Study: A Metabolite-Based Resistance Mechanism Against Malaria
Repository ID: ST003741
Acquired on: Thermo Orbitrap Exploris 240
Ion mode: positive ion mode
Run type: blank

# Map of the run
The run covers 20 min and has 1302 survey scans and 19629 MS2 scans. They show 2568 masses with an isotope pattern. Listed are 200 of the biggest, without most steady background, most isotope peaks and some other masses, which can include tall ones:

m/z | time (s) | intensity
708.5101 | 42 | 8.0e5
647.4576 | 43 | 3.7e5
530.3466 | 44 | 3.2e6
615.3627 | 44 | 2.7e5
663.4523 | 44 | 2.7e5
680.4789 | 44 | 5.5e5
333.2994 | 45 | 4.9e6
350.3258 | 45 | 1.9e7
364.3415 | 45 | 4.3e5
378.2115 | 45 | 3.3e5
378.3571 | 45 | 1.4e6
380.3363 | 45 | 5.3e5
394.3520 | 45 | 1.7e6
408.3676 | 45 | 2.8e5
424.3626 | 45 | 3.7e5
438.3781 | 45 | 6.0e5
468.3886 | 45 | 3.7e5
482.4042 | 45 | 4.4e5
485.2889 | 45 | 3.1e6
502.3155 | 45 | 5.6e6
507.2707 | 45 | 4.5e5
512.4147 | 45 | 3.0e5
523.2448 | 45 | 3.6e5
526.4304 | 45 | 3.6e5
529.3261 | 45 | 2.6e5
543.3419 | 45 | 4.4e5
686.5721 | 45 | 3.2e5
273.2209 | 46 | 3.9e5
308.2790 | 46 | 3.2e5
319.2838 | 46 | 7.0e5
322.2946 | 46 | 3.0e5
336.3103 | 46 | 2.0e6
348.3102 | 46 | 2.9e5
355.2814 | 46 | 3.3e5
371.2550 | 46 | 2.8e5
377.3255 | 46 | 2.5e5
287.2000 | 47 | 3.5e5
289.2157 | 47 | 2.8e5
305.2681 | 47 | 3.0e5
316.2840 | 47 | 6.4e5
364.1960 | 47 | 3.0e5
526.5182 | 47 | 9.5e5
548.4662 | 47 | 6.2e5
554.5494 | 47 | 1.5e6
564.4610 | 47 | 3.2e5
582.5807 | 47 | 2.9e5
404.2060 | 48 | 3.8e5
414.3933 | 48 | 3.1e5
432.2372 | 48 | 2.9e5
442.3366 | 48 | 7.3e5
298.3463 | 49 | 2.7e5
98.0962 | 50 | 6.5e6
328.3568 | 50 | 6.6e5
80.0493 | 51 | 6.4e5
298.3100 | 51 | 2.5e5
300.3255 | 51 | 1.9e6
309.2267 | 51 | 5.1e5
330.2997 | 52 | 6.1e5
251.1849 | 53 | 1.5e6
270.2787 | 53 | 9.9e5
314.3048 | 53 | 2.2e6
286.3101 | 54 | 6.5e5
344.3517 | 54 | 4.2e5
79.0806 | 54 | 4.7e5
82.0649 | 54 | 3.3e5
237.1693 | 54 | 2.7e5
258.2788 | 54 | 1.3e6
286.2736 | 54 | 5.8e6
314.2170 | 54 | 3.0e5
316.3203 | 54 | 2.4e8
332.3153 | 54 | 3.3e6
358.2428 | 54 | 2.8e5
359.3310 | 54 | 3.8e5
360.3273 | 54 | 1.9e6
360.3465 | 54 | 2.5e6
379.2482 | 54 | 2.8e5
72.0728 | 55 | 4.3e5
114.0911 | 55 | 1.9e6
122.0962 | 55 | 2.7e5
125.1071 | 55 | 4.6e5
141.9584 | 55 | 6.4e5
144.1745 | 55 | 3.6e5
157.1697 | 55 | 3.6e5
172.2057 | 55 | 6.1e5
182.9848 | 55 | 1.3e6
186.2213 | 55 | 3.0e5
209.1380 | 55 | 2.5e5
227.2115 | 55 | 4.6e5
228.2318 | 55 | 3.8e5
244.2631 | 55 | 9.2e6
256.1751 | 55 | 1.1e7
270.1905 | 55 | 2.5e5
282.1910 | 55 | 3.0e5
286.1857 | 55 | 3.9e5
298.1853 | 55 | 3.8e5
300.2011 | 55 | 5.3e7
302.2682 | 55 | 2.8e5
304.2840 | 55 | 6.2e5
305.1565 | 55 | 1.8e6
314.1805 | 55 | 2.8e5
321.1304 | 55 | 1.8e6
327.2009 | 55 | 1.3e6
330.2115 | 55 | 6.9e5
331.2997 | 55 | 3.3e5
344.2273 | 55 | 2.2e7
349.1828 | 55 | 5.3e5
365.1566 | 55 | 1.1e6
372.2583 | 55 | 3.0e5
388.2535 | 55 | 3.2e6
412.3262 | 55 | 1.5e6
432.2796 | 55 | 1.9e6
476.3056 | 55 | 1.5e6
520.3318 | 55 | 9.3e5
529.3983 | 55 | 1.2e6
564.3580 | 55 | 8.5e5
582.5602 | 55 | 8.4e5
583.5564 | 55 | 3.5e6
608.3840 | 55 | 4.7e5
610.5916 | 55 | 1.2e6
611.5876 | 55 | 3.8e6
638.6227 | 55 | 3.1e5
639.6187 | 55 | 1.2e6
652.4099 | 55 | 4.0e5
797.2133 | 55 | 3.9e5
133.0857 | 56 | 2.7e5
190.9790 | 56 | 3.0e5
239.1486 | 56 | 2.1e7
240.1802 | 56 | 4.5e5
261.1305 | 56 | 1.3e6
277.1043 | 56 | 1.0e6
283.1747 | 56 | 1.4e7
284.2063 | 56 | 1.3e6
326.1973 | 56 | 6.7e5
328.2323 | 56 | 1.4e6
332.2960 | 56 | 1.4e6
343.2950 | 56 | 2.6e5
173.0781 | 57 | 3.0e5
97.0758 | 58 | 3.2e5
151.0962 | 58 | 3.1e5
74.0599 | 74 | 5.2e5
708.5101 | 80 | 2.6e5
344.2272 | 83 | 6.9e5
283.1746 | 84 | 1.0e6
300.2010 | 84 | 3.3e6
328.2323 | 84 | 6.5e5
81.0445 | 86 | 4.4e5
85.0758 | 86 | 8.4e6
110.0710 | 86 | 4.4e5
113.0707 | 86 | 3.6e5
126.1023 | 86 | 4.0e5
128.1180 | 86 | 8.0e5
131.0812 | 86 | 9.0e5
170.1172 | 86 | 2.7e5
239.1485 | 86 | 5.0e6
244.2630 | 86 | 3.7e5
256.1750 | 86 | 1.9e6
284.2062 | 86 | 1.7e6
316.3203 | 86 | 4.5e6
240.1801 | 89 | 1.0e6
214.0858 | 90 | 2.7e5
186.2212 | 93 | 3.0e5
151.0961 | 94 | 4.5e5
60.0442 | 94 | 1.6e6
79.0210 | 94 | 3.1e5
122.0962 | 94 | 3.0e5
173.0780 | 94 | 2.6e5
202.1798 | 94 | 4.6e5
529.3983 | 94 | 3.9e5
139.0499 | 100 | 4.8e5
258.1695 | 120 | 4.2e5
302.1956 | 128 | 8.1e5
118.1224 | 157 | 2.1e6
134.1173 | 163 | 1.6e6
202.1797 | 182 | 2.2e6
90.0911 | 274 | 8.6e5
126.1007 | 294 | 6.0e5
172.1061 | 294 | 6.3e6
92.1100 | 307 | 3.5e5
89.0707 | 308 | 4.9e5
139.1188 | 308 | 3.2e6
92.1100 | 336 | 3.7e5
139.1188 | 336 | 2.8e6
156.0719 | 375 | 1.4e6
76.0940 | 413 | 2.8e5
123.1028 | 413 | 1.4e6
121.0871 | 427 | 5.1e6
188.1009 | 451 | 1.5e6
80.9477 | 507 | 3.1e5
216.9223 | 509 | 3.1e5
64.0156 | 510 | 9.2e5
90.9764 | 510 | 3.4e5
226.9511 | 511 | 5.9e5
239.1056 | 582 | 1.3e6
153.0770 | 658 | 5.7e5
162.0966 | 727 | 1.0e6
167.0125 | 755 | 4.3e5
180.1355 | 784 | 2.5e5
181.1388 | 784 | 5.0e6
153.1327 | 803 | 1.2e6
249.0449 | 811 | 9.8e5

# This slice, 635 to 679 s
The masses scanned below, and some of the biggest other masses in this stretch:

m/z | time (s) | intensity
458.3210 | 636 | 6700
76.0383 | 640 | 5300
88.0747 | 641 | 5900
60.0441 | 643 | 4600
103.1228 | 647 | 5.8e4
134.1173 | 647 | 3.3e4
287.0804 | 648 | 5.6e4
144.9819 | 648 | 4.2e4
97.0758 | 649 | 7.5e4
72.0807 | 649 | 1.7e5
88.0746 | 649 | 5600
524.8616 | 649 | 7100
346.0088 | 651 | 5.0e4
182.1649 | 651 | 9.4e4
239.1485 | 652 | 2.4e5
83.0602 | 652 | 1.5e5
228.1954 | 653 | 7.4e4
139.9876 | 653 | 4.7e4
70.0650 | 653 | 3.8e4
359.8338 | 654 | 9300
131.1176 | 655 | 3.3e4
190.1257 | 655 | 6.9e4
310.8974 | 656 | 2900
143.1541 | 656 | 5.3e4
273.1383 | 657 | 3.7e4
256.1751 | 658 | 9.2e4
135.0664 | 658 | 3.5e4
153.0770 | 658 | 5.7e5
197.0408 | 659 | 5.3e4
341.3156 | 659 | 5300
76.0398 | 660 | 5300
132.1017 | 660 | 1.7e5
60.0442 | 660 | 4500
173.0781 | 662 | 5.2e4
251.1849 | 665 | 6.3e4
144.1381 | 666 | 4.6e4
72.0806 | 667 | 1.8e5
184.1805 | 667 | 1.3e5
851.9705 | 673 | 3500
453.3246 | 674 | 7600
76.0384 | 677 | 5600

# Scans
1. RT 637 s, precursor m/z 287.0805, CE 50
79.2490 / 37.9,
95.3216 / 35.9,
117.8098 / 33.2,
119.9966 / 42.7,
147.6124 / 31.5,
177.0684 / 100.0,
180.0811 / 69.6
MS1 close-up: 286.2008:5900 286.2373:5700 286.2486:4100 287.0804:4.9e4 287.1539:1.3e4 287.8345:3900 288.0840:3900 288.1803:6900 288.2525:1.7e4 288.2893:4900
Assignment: Tentative composition C9H21O6P2+. A better scan would help confirm this.

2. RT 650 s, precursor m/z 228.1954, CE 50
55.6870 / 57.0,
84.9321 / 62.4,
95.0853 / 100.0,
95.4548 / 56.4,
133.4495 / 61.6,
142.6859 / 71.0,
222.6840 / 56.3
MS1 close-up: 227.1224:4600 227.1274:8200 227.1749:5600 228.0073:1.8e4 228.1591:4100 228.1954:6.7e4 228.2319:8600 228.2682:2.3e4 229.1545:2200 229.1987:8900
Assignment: Ion formula C13H26NO2+; adduct and structure open. A better scan would help confirm this. Some main peaks are unassigned, so the spectrum may be mixed.

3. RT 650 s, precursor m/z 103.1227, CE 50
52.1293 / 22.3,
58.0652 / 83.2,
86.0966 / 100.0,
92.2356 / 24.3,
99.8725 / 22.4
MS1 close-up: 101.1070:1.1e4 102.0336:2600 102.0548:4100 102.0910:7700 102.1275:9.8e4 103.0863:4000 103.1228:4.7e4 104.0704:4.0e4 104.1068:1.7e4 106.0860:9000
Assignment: Likely formula C5H14N2 ([M+H]+, ion C5H15N2+). Estimated probability 0.93. Likely class: Organonitrogen compounds.
Candidates for C5H14N2 [M+H]+, with the chance of each:
- Dimethylaminopropylamine, CN(C)CCCN (25%)
- N-Isopropylethylenediamine, CC(C)NCCN (9%)
- 2-N'-ethylpropane-2,2-diamine, CCNC(C)(C)N (7%)
- something else (59%)
Peak assignments:
- 58.0652 = C3H8N+
- 86.0966 = C5H12N+

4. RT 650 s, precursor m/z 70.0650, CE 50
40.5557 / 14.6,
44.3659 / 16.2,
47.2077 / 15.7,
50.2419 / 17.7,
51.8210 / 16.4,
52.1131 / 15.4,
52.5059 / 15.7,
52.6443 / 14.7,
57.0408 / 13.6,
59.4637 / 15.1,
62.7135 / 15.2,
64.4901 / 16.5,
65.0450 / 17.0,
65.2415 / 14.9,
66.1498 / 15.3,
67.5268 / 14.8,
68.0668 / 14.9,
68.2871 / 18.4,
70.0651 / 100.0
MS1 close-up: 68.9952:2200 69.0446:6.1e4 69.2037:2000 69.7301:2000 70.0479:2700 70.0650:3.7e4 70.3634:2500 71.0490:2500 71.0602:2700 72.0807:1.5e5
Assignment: Ion formula C4H8N+; adduct and structure open. May be an in-source fragment. Some main peaks are unassigned, so the spectrum may be mixed.

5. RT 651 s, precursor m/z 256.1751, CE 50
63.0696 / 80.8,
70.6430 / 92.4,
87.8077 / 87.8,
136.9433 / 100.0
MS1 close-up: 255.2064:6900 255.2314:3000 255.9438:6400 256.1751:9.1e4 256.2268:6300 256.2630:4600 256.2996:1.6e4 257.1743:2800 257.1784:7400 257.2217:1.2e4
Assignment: Tentative composition C10H26NO6+. This ion alone may not settle the call. Some main peaks are unassigned, so the spectrum may be mixed.

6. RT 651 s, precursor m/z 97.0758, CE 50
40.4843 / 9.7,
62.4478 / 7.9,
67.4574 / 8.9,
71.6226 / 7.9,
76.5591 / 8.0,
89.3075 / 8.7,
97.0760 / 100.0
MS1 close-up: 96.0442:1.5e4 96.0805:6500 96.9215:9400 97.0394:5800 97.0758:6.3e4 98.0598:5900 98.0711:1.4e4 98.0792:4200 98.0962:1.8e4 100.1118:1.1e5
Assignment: Ion formula C5H9N2+; adduct and structure open. A better scan would help confirm this.

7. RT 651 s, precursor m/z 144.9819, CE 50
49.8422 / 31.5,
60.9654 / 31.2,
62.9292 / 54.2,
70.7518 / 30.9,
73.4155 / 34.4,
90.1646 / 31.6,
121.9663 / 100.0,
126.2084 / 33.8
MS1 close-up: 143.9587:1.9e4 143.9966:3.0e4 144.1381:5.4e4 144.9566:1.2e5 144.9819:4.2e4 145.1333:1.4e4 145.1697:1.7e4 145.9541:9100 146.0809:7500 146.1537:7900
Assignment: Likely inorganic or metal-containing ion. A better scan would help confirm this. Estimated probability 0.78. The spectrum may be mixed.

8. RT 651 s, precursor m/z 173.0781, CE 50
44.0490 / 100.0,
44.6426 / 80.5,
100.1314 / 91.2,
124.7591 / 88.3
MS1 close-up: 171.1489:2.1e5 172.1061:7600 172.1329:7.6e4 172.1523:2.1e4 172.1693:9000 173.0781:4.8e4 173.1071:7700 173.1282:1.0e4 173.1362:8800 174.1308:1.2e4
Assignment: Ion formula C6H14NaO4+; adduct and structure open. This ion alone may not settle the call. Some main peaks are unassigned, so the spectrum may be mixed.

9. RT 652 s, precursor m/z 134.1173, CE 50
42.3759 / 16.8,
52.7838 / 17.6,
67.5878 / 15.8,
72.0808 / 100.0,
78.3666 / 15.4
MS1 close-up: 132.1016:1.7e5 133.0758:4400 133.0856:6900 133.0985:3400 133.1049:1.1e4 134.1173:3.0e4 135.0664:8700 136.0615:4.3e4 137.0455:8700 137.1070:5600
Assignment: Ion formula C6H16NO2+; adduct and structure open. A better scan would help confirm this. Estimated probability 0.96.
Peak assignments:
- 72.0808 = C4H10N+

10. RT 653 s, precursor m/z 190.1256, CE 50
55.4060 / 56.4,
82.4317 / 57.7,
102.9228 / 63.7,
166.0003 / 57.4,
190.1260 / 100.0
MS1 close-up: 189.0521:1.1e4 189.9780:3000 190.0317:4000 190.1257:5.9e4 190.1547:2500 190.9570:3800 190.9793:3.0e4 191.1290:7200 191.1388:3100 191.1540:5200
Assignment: Ion formula C9H20NOS+; adduct and structure open. A better scan would help confirm this. Some main peaks are unassigned, so the spectrum may be mixed.

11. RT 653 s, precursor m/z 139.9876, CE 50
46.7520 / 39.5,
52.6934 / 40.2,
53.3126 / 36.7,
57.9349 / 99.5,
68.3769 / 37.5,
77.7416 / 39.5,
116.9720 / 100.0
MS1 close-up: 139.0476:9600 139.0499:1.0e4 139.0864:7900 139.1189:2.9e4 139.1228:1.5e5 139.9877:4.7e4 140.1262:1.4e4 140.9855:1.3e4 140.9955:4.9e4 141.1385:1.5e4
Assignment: Likely inorganic or metal-containing ion. Estimated probability 0.80.

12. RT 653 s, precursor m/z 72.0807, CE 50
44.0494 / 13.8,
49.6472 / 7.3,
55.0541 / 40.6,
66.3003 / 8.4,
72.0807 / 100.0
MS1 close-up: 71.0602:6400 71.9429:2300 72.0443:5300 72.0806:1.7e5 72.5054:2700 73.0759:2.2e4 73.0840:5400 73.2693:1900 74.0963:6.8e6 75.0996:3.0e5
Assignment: Likely formula C4H9N ([M+H]+, ion C4H10N+). Estimated probability 0.88.
Candidates, with the chance of each:
- Pyrrolidine, C1CCNC1 as [M+H]+ (22%)
- 1-aminobutan-2-ol, CCC(O)CN as [M+H-H2O]+ (3%)
- something else (75%)
Peak assignments:
- 44.0494 = C2H6N+
- 55.0541 = C4H7+
- 72.0807 = C4H10N+ precursor

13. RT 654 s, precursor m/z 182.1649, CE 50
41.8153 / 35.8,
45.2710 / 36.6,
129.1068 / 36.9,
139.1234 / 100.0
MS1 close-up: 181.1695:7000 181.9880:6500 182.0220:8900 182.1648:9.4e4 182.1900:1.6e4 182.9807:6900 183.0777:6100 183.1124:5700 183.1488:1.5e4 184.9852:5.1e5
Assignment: Ion formula C10H20N3+; adduct and structure open. A better scan would help confirm this. Some main peaks are unassigned, so the spectrum may be mixed.

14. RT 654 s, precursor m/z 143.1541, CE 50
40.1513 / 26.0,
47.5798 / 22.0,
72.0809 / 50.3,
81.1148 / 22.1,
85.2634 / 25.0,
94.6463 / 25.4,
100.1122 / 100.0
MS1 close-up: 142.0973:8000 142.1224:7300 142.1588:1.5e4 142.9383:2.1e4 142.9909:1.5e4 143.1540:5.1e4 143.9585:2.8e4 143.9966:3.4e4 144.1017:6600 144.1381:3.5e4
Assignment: Ion formula C8H19N2+; adduct and structure open. Estimated probability 1.00.
Peak assignments:
- 72.0809 = C4H10N+
- 100.1122 = C6H14N+

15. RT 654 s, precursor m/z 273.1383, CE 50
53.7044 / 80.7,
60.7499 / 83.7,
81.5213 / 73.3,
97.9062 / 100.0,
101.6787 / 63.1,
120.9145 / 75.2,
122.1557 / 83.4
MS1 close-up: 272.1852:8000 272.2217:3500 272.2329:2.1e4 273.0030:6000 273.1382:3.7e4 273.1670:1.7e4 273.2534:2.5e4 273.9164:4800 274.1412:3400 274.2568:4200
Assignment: Ion formula C19H17N2+; adduct and structure open. A better scan would help confirm this. Some main peaks are unassigned, so the spectrum may be mixed. The spectrum may be mixed.

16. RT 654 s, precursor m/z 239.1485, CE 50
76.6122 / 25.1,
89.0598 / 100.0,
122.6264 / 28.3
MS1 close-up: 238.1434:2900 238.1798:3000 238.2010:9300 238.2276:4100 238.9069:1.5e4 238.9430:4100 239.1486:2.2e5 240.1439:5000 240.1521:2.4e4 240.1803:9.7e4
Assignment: Ion formula C10H23O6+; adduct and structure open. A better scan would help confirm this. Estimated probability 0.94.
Candidates for C10H22O6 [M+H]+, with the chance of each:
- pentaethylene glycol, OCCOCCOCCOCCOCCO (42%)
- something else (58%)
Peak assignments:
- 89.0598 = C4H9O2+

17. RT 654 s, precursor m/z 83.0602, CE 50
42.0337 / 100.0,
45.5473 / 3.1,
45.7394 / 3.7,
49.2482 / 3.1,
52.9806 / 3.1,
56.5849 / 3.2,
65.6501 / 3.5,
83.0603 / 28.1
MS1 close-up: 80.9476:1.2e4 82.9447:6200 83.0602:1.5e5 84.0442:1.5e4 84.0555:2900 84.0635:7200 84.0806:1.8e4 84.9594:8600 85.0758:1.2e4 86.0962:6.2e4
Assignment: Ion formula C4H7N2+; adduct and structure open. A better scan would help confirm this. Estimated probability 0.98.
Peak assignments:
- 42.0337 = C2H4N+
- 83.0603 = C4H7N2+ precursor

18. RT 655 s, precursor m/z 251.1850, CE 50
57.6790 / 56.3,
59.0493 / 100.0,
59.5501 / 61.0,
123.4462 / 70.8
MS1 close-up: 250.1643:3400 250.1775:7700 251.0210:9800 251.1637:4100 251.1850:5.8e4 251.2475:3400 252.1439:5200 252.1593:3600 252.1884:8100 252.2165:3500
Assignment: Tentative composition C12H27O5+. A better scan would help confirm this. Some main peaks are unassigned, so the spectrum may be mixed.

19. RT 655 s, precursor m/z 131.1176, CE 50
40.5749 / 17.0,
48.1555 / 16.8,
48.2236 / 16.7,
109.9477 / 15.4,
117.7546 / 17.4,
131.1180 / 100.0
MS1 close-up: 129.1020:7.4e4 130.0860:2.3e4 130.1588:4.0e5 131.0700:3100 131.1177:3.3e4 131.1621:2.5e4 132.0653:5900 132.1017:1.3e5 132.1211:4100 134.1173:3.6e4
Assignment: Ion formula C6H15N2O+; adduct and structure open. A better scan would help confirm this.

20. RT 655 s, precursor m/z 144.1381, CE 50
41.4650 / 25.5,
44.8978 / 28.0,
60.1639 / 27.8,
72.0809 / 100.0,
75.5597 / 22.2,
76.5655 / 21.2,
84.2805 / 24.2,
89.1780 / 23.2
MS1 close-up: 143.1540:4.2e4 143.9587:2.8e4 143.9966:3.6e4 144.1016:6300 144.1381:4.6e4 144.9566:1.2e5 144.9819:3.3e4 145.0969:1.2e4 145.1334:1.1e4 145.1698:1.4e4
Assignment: Ion formula C8H18NO+; adduct and structure open. A better scan would help confirm this. Some main peaks are unassigned, so the spectrum may be mixed. The spectrum may be mixed.

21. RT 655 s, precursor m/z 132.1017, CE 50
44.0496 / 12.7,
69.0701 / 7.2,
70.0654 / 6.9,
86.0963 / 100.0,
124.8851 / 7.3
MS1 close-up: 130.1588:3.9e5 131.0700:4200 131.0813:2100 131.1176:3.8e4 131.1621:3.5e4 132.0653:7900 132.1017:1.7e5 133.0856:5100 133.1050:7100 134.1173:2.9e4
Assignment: Likely formula C6H13NO2 ([M+H]+, ion C6H14NO2+). Estimated probability 0.75. Likely class: Carboxylic acids and derivatives.
Candidates for C6H13NO2 [M+H]+, with the chance of each:
- Leucine, CC(C)CC(N)C(=O)O (26%)
- Isoleucine, CCC(C)C(N)C(=O)O (6%)
- something else (68%)
Peak assignments:
- 44.0496 = C2H6N+
- 69.0701 = C5H9+
- 70.0654 = C4H8N+
- 86.0963 = C5H12N+

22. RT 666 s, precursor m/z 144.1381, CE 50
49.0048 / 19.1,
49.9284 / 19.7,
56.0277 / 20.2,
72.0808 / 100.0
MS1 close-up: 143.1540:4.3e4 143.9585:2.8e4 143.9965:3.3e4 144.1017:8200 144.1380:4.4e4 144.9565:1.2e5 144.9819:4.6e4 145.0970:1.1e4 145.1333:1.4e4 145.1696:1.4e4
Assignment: Ion formula C8H18NO+; adduct and structure open. Estimated probability 0.99.
Peak assignments:
- 72.0808 = C4H10N+

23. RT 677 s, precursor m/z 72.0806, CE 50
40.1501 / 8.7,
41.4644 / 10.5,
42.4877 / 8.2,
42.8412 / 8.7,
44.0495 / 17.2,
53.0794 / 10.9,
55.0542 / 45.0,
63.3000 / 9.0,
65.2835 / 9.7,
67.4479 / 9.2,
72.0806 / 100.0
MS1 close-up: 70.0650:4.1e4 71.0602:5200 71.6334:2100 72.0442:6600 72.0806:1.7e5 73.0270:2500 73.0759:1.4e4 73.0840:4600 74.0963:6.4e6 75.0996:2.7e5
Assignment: Likely formula C4H9N ([M+H]+, ion C4H10N+).

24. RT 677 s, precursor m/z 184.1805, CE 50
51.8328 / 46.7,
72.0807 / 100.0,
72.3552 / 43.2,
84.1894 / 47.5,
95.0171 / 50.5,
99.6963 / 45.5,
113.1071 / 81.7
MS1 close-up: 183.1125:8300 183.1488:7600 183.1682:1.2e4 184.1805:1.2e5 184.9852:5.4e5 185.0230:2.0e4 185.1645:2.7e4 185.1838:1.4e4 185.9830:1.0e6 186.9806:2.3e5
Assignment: Ion formula C10H22N3+; adduct and structure open. Some main peaks are unassigned, so the spectrum may be mixed.

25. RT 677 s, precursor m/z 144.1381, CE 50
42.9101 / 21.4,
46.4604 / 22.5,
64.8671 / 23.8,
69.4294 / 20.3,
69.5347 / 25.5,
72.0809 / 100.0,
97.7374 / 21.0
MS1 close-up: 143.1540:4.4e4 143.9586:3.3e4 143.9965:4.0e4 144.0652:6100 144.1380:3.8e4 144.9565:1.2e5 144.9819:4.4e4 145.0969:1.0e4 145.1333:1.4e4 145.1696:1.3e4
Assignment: Ion formula C8H18NO+; adduct and structure open. A better scan would help confirm this. Some main peaks are unassigned, so the spectrum may be mixed. The spectrum may be mixed.

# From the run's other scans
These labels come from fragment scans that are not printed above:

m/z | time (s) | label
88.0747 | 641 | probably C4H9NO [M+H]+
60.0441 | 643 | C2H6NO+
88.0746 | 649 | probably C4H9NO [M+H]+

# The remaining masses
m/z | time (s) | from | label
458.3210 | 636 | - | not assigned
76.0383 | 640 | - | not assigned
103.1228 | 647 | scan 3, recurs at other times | probably C5H14N2 [M+H]+ (perhaps background, or a peak's tail)
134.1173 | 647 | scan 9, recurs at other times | probably C6H16NO2+ (perhaps background, or a peak's tail)
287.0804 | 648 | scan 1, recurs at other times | tentatively C9H21O6P2+ (perhaps background, or a peak's tail)
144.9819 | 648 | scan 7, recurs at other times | probably an inorganic or metal-containing ion (perhaps background, or a peak's tail)
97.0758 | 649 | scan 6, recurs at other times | probably C5H9N2+ (perhaps background, or a peak's tail)
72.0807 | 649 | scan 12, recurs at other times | probably C4H9N [M+H]+ (perhaps background, or a peak's tail)
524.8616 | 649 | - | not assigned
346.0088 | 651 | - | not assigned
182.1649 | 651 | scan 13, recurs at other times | probably C10H20N3+ (the spectrum may be mixed) (perhaps background, or a peak's tail)
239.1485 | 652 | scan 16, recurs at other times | probably C10H23O6+ (perhaps background, or a peak's tail)
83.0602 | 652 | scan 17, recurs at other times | probably C4H7N2+ (perhaps background, or a peak's tail)
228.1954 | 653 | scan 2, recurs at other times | probably C13H26NO2+ (the spectrum may be mixed) (perhaps background, or a peak's tail)
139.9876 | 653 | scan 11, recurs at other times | probably an inorganic or metal-containing ion (perhaps background, or a peak's tail)
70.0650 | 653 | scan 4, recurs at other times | probably C4H8N+ (the spectrum may be mixed) (perhaps background, or a peak's tail)
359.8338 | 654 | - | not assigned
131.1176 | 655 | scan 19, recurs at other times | probably C6H15N2O+ (perhaps background, or a peak's tail)
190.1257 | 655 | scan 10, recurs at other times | probably C9H20NOS+ (the spectrum may be mixed) (perhaps background, or a peak's tail)
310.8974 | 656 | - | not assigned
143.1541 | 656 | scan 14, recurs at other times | C8H19N2+ (perhaps background, or a peak's tail)
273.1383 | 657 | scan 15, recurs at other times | probably C19H17N2+ (the spectrum may be mixed) (perhaps background, or a peak's tail)
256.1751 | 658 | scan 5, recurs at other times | tentatively C10H26NO6+ (the spectrum may be mixed) (perhaps background, or a peak's tail)
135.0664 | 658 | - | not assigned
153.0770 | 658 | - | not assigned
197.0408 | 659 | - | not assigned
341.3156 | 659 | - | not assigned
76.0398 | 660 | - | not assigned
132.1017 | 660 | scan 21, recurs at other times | probably C6H13NO2 [M+H]+ (perhaps background, or a peak's tail)
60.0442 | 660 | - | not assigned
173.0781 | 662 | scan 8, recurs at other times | probably C6H14NaO4+ (the spectrum may be mixed) (perhaps background, or a peak's tail)
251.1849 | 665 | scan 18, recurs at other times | tentatively C12H27O5+ (the spectrum may be mixed) (perhaps background, or a peak's tail)
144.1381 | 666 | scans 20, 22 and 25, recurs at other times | probably C8H18NO+ (the spectrum may be mixed) (perhaps background, or a peak's tail)
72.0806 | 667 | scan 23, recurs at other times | probably C4H9N [M+H]+ (perhaps background, or a peak's tail)
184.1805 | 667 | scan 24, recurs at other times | probably C10H22N3+ (the spectrum may be mixed) (perhaps background, or a peak's tail)
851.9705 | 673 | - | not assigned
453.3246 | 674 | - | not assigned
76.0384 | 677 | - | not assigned